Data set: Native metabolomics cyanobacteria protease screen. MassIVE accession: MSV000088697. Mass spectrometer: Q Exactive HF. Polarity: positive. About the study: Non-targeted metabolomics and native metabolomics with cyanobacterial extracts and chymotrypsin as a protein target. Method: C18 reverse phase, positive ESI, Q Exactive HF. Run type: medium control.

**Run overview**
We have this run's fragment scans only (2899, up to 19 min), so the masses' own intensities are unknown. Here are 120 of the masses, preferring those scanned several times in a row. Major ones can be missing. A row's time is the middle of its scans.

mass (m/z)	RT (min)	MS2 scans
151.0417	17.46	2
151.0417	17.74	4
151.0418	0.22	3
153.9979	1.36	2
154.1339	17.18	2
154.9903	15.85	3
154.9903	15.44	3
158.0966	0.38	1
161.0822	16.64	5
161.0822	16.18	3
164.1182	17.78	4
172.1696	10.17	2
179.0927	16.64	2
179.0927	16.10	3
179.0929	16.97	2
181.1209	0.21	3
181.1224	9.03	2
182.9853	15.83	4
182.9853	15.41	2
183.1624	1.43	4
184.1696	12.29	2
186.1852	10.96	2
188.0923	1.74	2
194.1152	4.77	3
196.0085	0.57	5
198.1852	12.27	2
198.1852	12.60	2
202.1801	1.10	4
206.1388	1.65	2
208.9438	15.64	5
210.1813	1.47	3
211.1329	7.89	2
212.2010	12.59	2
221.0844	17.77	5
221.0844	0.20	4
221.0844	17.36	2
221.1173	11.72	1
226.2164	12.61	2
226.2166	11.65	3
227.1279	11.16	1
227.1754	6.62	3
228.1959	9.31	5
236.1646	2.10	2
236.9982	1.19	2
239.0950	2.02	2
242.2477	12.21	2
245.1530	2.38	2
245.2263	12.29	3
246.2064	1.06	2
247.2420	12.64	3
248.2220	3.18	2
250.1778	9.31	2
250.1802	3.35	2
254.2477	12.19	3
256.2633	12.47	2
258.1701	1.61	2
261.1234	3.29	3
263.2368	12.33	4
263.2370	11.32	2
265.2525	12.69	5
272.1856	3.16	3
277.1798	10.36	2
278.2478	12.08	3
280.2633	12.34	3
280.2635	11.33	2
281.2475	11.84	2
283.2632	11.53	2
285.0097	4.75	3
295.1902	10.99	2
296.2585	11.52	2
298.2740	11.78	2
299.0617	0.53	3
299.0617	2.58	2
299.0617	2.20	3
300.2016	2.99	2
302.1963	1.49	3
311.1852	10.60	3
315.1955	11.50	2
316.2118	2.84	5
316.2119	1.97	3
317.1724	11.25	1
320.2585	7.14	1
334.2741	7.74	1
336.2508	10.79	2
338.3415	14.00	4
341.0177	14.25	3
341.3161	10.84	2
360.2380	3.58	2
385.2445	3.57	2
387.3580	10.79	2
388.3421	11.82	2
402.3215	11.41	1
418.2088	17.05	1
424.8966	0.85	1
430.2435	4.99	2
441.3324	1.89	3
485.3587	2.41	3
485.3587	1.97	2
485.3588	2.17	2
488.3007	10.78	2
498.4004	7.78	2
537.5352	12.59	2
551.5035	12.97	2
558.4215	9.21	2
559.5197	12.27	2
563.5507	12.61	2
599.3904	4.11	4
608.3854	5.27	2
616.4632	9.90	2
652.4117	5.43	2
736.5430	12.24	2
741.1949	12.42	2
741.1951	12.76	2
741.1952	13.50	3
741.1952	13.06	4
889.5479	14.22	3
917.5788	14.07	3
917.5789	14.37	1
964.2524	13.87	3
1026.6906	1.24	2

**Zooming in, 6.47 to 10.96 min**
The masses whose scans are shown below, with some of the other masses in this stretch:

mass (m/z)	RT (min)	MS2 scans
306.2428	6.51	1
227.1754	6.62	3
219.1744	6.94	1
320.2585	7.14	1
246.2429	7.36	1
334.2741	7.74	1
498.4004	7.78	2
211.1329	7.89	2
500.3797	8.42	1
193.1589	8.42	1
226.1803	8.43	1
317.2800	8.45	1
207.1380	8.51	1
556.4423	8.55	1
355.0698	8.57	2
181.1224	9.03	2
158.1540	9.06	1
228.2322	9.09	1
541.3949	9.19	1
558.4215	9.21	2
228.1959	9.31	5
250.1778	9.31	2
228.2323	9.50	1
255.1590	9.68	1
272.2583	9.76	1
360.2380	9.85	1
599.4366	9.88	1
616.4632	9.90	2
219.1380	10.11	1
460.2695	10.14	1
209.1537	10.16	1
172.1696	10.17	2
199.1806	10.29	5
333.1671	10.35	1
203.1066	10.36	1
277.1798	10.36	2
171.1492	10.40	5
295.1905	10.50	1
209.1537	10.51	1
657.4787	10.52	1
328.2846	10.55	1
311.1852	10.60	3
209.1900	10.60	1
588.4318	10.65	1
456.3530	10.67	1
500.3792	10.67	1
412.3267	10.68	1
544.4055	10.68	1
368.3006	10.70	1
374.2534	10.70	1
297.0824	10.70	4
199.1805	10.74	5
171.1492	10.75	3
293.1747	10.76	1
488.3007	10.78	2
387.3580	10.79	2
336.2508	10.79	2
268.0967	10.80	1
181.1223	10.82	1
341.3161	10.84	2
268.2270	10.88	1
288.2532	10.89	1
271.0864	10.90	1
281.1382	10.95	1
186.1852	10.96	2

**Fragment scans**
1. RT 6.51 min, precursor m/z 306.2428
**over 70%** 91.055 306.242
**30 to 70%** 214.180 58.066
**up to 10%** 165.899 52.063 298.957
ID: Fragments: 91.055 C7H7+, 58.066 C3H8N+. Ion C19H32NO2+, likely [M]+ of C19H32NO2; structure open. Class: Benzene and substituted derivatives.
Chance of each structure for C19H32NO2 [M]+: C[N+](C)(CCCCCCCCCC(=O)O)Cc1ccccc1 (in silico), p=0.21; not listed, p=0.79

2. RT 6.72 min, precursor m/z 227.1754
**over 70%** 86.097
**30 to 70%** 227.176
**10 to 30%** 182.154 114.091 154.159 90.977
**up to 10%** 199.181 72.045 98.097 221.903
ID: Fragment formulas: 182.154 C11H20NO+, 86.097 C5H12N+. Ion C12H23N2O2+, likely [M+H]+ of C12H22N2O2; structure open. Class: Carboxylic acids and derivatives.
Chance of each structure for C12H22N2O2 [M+H]+: Cyclo(L-leucyl-leucyl), CC(C)CC1NC(=O)C(CC(C)C)NC1=O, p=0.51; Cyclo-(Leu-Ile), CCC(C)C1N=C(O)C(CC(C)C)N=C1O, p=0.04; not listed, p=0.45

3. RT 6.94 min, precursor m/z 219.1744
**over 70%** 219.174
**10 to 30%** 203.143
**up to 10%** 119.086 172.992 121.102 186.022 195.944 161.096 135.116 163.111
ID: Fragment formulas: 203.143 C14H19O+, 161.096 C11H13O+, 121.102 C9H13+, 119.086 C9H11+. Ion C15H23O+, likely [M+H]+ of C15H22O; structure open.

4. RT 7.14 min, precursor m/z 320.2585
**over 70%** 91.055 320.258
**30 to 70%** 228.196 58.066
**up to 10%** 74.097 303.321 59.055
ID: Ion C20H34NO2+, likely [M]+ of C20H34NO2; structure open. Class: Benzene and substituted derivatives.
Chance of each structure for C20H34NO2 [M]+: C[N+](C)(CCCCCCCCCCC(=O)O)Cc1ccccc1 (in silico), p=0.17; not listed, p=0.83

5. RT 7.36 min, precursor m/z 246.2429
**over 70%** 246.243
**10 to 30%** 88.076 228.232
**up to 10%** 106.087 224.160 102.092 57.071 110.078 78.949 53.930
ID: Fragments: 228.232 C14H30NO+, 57.071 C4H9+. Ion formula C14H32NO2+; adduct and structure open.

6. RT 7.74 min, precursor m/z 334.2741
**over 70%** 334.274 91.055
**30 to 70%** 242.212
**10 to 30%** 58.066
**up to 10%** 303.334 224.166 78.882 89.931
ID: Fragment formulas: 242.212 C14H28NO2+, 91.055 C7H7+, 58.066 C3H8N+. Ion C21H36NO2+, likely [M]+ of C21H36NO2; structure open. Class: Benzene and substituted derivatives.
Chance of each structure for C21H36NO2 [M]+: C[N+](C)(CCCCCCCCCCCC(=O)O)Cc1ccccc1 (in silico), p=0.20; not listed, p=0.80

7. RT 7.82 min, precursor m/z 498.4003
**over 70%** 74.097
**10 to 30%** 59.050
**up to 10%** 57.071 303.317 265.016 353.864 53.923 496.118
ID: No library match. No confident formula. Small ions: 74.097 C4H12N+, 57.071 C4H9+.

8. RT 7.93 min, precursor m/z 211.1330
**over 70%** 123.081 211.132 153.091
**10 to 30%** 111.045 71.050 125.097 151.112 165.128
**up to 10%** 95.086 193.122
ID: Peaks explained: 153.091 C9H13O2+, 123.081 C8H11O+, 111.045 C6H7O2+. Ion formula C12H19O3+; adduct and structure open.

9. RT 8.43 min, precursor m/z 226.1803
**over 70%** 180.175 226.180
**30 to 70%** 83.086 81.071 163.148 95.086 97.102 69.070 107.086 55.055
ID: Fragment formulas: 180.175 C12H22N+, 163.148 C12H19+, 83.086 C6H11+, 81.071 C6H9+. Ion formula C13H24NO2+; adduct and structure open.
Chance of each structure: 13-amino-13-oxotridecanoic acid, NC(=O)CCCCCCCCCCCC(=O)O as [M+H-H2O]+ (in silico), p=0.09; azacyclotetradecane-2,14-dione, O=C1CCCCCCCCCCCC(=O)N1 as [M+H]+, p=0.03; 12-(methylamino)-12-oxododecanoic acid, CNC(=O)CCCCCCCCCCC(=O)O as [M+H-H2O]+, p=0.03; not listed, p=0.85

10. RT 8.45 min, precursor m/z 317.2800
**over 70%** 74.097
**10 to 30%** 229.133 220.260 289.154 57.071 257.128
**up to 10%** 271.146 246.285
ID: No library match. Ranked ion formulas (unconfirmed): C17H37N2O3+ 0.13. Small ions: 74.097 C4H12N+.

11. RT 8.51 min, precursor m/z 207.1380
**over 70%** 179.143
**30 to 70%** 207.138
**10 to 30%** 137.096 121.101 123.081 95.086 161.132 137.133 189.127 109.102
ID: Ion C13H19O2+, likely [M+H-H2O]+ of C13H20O3; structure open. This scan alone may not settle the call.

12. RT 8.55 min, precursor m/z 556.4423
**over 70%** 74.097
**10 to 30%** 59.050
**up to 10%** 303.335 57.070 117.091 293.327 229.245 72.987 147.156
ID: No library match. No confident formula. Small ions: 117.091 C6H13O2+, 74.097 C4H12N+, 57.070 C4H9+.

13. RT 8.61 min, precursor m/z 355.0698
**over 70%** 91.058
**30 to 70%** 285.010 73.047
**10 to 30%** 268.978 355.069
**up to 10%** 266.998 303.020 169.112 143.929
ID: Likely siloxane background ion.

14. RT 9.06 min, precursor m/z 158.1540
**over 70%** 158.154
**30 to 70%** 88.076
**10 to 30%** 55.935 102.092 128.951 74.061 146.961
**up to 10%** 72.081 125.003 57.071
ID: Fragments: 102.092 C5H12NO+, 88.076 C4H10NO+, 74.061 C3H8NO+, 72.081 C4H10N+. Ion C9H20NO+, likely [M+H]+ of C9H19NO; structure open.
Chance of each structure for C9H19NO [M+H]+: Nonanamide, CCCCCCCCC(N)=O, p=0.41; not listed, p=0.59

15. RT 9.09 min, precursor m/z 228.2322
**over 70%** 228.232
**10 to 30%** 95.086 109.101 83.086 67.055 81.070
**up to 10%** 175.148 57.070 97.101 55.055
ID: Fragment formulas: 109.101 C8H13+, 95.086 C7H11+, 83.086 C6H11+. Ion C14H30NO+, likely [M+H]+ of C14H29NO; structure open.

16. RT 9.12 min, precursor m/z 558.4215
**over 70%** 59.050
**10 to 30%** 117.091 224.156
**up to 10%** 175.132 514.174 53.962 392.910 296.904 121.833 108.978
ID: Ion formula C27H60NO10+; adduct and structure open. Another ion of the same compound would help confirm this.

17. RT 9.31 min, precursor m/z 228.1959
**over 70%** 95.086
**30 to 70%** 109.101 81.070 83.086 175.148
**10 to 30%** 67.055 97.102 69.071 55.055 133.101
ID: Fragment formulas: 109.101 C8H13+, 95.086 C7H11+, 81.070 C6H9+. Ion formula C13H26NO2+; adduct and structure open.

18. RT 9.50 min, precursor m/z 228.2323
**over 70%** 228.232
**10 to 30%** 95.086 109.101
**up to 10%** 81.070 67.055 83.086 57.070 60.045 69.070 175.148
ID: Ion C14H30NO+, likely [M+H]+ of C14H29NO; structure open.

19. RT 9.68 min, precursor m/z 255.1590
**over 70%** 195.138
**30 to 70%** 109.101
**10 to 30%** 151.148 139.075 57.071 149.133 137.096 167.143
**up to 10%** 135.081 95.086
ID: Ion C14H23O4+, likely [M+H]+ of C14H22O4; structure open.

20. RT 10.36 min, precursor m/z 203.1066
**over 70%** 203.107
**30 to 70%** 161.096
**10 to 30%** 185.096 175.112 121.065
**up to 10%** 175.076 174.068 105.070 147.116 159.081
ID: Fragments: 185.096 C13H13O+, 161.096 C11H13O+. Ion formula C13H15O2+; adduct and structure open.

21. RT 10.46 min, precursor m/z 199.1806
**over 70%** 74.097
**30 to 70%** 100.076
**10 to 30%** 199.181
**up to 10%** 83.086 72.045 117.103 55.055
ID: Fragments: 100.076 C5H10NO+, 83.086 C6H11+, 74.097 C4H12N+. Ion C11H23N2O+, likely [M+H]+ of C11H22N2O; structure open. Class: Organic carbonic acids and derivatives.
Chance of each structure for C11H22N2O [M+H]+: 3-cyclohexyl-1,1-diethylurea, CCN(CC)C(=O)NC1CCCCC1, p=0.20; not listed, p=0.80

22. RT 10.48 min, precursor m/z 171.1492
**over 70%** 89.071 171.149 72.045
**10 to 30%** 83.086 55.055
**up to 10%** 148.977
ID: Assigned ions: 89.071 C3H9N2O+, 83.086 C6H11+, 72.045 C3H6NO+. Ion C9H19N2O+, likely [M+H]+ of C9H18N2O; structure open.
Chance of each structure for C9H18N2O [M+H]+: 3-Cyclohexyl-1,1-dimethylurea, CN(C)C(=O)NC1CCCCC1, p=0.28; not listed, p=0.72

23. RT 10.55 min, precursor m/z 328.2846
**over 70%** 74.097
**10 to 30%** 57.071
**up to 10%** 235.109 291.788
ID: Peaks explained: 74.097 C4H12N+, 57.071 C4H9+. Ion formula C19H38NO3+; adduct and structure open.

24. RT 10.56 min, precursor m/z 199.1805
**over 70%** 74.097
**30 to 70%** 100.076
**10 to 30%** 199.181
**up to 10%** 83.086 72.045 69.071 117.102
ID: Fragment formulas: 100.076 C5H10NO+, 74.097 C4H12N+. Ion C11H23N2O+, likely [M+H]+ of C11H22N2O; structure open. Class: Organic carbonic acids and derivatives.
Chance of each structure for C11H22N2O [M+H]+: 3-cyclohexyl-1,1-diethylurea, CCN(CC)C(=O)NC1CCCCC1, p=0.20; not listed, p=0.80

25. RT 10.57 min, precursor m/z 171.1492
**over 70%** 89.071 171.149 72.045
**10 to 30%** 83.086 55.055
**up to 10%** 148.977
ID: Ion C9H19N2O+, likely [M+H]+ of C9H18N2O; structure open.
Chance of each structure for C9H18N2O [M+H]+: 3-Cyclohexyl-1,1-dimethylurea, CN(C)C(=O)NC1CCCCC1, p=0.28; not listed, p=0.72

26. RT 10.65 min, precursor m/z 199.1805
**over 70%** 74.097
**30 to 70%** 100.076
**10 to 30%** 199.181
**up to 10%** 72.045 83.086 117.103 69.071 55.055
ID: Peaks explained: 100.076 C5H10NO+, 74.097 C4H12N+. Ion C11H23N2O+, likely [M+H]+ of C11H22N2O; structure open. Class: Organic carbonic acids and derivatives.
Chance of each structure for C11H22N2O [M+H]+: 3-cyclohexyl-1,1-diethylurea, CCN(CC)C(=O)NC1CCCCC1, p=0.20; not listed, p=0.80

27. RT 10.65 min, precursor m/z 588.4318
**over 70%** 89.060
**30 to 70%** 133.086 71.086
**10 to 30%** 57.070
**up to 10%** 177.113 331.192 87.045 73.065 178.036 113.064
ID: Peaks explained: 177.113 C8H17O4+, 133.086 C6H13O3+, 89.060 C4H9O2+, 87.045 C4H7O2+, 71.086 C5H11+, 57.070 C4H9+. Ion C28H62NO11+, likely [M+NH4]+ of C28H58O11; structure open. Class: Organooxygen compounds.
Chance of each structure for C28H58O11 [M+NH4]+: CCCCCCCCOCCOCCOCCOCCOCCOCCOCCOCCOCCOCCO, p=0.50; CCCCC(CC)COCCOCCOCCOCCOCCOCCOCCOCCOCCOCCO, p=0.06; not listed, p=0.44

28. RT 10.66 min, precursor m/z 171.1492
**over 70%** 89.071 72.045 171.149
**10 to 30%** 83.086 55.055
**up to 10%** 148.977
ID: Ion C9H19N2O+, likely [M+H]+ of C9H18N2O; structure open.
Chance of each structure for C9H18N2O [M+H]+: 3-Cyclohexyl-1,1-dimethylurea, CN(C)C(=O)NC1CCCCC1, p=0.28; not listed, p=0.72

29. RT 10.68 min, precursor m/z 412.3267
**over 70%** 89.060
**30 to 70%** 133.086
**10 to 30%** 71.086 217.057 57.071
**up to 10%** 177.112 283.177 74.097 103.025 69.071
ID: Assigned product ions: 133.086 C6H13O3+, 89.060 C4H9O2+, 71.086 C5H11+, 57.071 C4H9+. Ion C20H46NO7+, likely [M+NH4]+ of C20H42O7; structure open. Class: Organooxygen compounds.
Chance of each structure for C20H42O7 [M+NH4]+: CCCCCCCCOCCOCCOCCOCCOCCOCCO, p=0.47; CCCCC(CC)COCCOCCOCCOCCOCCOCCO, p=0.04; not listed, p=0.49

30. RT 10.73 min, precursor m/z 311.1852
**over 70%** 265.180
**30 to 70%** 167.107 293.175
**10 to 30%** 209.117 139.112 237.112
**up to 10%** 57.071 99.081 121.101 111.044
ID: Ion formula C17H27O5+; adduct and structure open. Another ion of the same compound would help confirm this.

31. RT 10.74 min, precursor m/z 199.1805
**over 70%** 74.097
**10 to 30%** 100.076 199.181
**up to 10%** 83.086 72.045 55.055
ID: Ion C11H23N2O+, likely [M+H]+ of C11H22N2O; structure open. Class: Organic carbonic acids and derivatives.
Chance of each structure for C11H22N2O [M+H]+: 3-cyclohexyl-1,1-diethylurea, CCN(CC)C(=O)NC1CCCCC1, p=0.20; not listed, p=0.80

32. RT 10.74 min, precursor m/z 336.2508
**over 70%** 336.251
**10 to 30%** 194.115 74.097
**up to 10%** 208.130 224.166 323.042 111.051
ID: Ion C18H35NNaO3+, likely [M+Na]+ of C18H35NO3; structure open. Another ion of the same compound would help confirm this.

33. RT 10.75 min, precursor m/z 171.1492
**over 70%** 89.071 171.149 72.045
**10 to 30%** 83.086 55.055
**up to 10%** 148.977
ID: Ion C9H19N2O+, likely [M+H]+ of C9H18N2O; structure open.
Chance of each structure for C9H18N2O [M+H]+: 3-Cyclohexyl-1,1-dimethylurea, CN(C)C(=O)NC1CCCCC1, p=0.28; not listed, p=0.72

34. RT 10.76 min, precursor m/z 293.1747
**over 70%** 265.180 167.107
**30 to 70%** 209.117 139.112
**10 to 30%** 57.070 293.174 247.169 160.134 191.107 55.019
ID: Assigned product ions: 209.117 C12H17O3+, 167.107 C10H15O2+, 139.112 C9H15O+, 57.070 C4H9+. Ion formula C17H25O4+; adduct and structure open.

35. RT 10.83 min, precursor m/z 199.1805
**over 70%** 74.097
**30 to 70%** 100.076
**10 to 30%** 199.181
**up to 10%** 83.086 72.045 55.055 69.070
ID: Fragment formulas: 100.076 C5H10NO+, 83.086 C6H11+, 74.097 C4H12N+, 72.045 C3H6NO+. Ion C11H23N2O+, likely [M+H]+ of C11H22N2O; structure open. Class: Organic carbonic acids and derivatives.
Chance of each structure for C11H22N2O [M+H]+: 3-cyclohexyl-1,1-diethylurea, CCN(CC)C(=O)NC1CCCCC1, p=0.20; not listed, p=0.80

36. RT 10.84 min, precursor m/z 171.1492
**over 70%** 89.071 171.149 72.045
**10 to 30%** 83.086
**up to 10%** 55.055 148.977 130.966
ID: Ion C9H19N2O+, likely [M+H]+ of C9H18N2O; structure open.
Chance of each structure for C9H18N2O [M+H]+: 3-Cyclohexyl-1,1-dimethylurea, CN(C)C(=O)NC1CCCCC1, p=0.28; not listed, p=0.72

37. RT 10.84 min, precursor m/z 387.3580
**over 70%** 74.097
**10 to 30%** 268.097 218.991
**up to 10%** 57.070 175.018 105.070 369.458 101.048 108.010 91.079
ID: Ion formula probably C22H47N2O3+.

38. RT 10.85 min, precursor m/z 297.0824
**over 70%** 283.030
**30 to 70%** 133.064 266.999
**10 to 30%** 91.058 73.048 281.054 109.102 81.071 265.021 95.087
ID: Likely metal adduct ion.

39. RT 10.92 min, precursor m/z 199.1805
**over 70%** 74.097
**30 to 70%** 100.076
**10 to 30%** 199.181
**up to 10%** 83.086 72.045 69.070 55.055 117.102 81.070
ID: Assigned ions: 100.076 C5H10NO+, 83.086 C6H11+, 74.097 C4H12N+, 72.045 C3H6NO+, 69.070 C5H9+. Ion C11H23N2O+, likely [M+H]+ of C11H22N2O; structure open. Class: Organic carbonic acids and derivatives.
Chance of each structure for C11H22N2O [M+H]+: 3-cyclohexyl-1,1-diethylurea, CCN(CC)C(=O)NC1CCCCC1, p=0.20; not listed, p=0.80

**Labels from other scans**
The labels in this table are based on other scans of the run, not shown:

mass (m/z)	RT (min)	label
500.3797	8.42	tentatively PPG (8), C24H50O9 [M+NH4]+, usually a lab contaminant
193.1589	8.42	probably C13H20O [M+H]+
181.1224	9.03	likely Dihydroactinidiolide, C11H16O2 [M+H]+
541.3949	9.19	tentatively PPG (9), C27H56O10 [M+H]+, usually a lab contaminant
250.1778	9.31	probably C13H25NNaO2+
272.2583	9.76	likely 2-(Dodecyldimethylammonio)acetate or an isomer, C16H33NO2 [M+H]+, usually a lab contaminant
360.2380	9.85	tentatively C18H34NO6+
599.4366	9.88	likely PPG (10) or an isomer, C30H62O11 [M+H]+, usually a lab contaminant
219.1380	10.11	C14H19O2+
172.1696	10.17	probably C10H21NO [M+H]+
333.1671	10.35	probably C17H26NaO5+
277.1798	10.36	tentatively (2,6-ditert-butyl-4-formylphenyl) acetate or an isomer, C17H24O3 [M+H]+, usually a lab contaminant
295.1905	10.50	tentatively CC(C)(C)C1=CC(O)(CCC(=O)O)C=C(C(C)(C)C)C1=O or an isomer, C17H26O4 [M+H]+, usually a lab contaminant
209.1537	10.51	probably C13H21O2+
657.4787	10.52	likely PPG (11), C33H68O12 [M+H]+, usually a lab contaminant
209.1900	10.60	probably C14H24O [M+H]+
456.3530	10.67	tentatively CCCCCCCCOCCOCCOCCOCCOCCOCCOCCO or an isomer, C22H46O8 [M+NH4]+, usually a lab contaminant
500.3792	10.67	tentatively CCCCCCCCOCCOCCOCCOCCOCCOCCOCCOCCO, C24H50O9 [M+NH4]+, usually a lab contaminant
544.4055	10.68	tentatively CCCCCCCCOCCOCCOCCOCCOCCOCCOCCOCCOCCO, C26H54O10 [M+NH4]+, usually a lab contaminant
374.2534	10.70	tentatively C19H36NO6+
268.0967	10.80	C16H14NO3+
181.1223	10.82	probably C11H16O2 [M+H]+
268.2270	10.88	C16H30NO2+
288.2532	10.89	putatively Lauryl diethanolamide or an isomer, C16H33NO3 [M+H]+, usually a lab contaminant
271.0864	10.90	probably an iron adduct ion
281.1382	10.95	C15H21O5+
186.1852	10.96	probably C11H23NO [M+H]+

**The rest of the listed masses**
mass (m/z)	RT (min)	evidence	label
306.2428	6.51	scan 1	probably C19H32NO2 [M]+
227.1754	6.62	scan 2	probably C12H22N2O2 [M+H]+
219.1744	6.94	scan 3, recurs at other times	probably C15H22O [M+H]+ (perhaps background, or a peak's tail)
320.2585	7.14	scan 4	probably C20H34NO2 [M]+
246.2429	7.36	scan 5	C14H32NO2+
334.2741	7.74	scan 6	probably C21H36NO2 [M]+
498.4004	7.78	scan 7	no label
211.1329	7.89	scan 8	C12H19O3+
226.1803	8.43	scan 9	C13H24NO2+
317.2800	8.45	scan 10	no label
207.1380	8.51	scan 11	probably C13H20O3 [M+H-H2O]+
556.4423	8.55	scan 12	no label
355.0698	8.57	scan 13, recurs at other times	probably a siloxane background ion (perhaps background, or a peak's tail)
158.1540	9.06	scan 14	probably C9H19NO [M+H]+
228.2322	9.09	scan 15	probably C14H29NO [M+H]+
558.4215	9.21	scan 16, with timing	probably [M+NH4]+ of the molecule that gives 541.3949 (tentatively PPG (9)), usually a lab contaminant
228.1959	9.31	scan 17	C13H26NO2+
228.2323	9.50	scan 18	probably C14H29NO [M+H]+
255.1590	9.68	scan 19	probably C14H22O4 [M+H]+
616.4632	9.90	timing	probably [M+NH4]+ of the molecule that gives 599.4366 (likely PPG (10) or an isomer), usually a lab contaminant
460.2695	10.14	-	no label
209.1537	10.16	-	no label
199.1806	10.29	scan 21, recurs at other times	probably C11H22N2O [M+H]+ (perhaps background, or a peak's tail)
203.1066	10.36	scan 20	C13H15O2+
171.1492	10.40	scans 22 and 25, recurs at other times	probably C9H18N2O [M+H]+ (perhaps background, or a peak's tail)
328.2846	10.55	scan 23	C19H38NO3+
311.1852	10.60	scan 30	probably C17H27O5+
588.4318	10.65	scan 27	probably C28H58O11 [M+NH4]+, in a PEG-type series, so probably a contaminant
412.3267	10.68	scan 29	probably C20H42O7 [M+NH4]+, in a PEG-type series, so probably a contaminant
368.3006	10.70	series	probably an ethoxylated polymer, one of a series with steps of C2H4O
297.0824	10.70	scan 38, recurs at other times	probably a metal adduct ion (perhaps background, or a peak's tail)
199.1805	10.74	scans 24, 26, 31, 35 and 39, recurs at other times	probably C11H22N2O [M+H]+ (perhaps background, or a peak's tail)
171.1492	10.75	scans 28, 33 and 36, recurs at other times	probably C9H18N2O [M+H]+ (perhaps background, or a peak's tail)
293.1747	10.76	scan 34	C17H25O4+
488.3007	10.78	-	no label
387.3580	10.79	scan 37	tentatively C22H47N2O3+
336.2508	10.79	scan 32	probably C18H35NO3 [M+Na]+
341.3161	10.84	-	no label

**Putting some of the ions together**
- At 9.19 min, 2 masses probably come from one molecule, tentatively PPG (9) (C27H56O10), usually a lab contaminant: 541.3949 [M+H]+ and 558.4215 [M+NH4]+.
- At 9.88 min, 2 masses probably come from one molecule, likely PPG (10) or an isomer (C30H62O11), usually a lab contaminant: 599.4366 [M+H]+ and 616.4632 [M+NH4]+.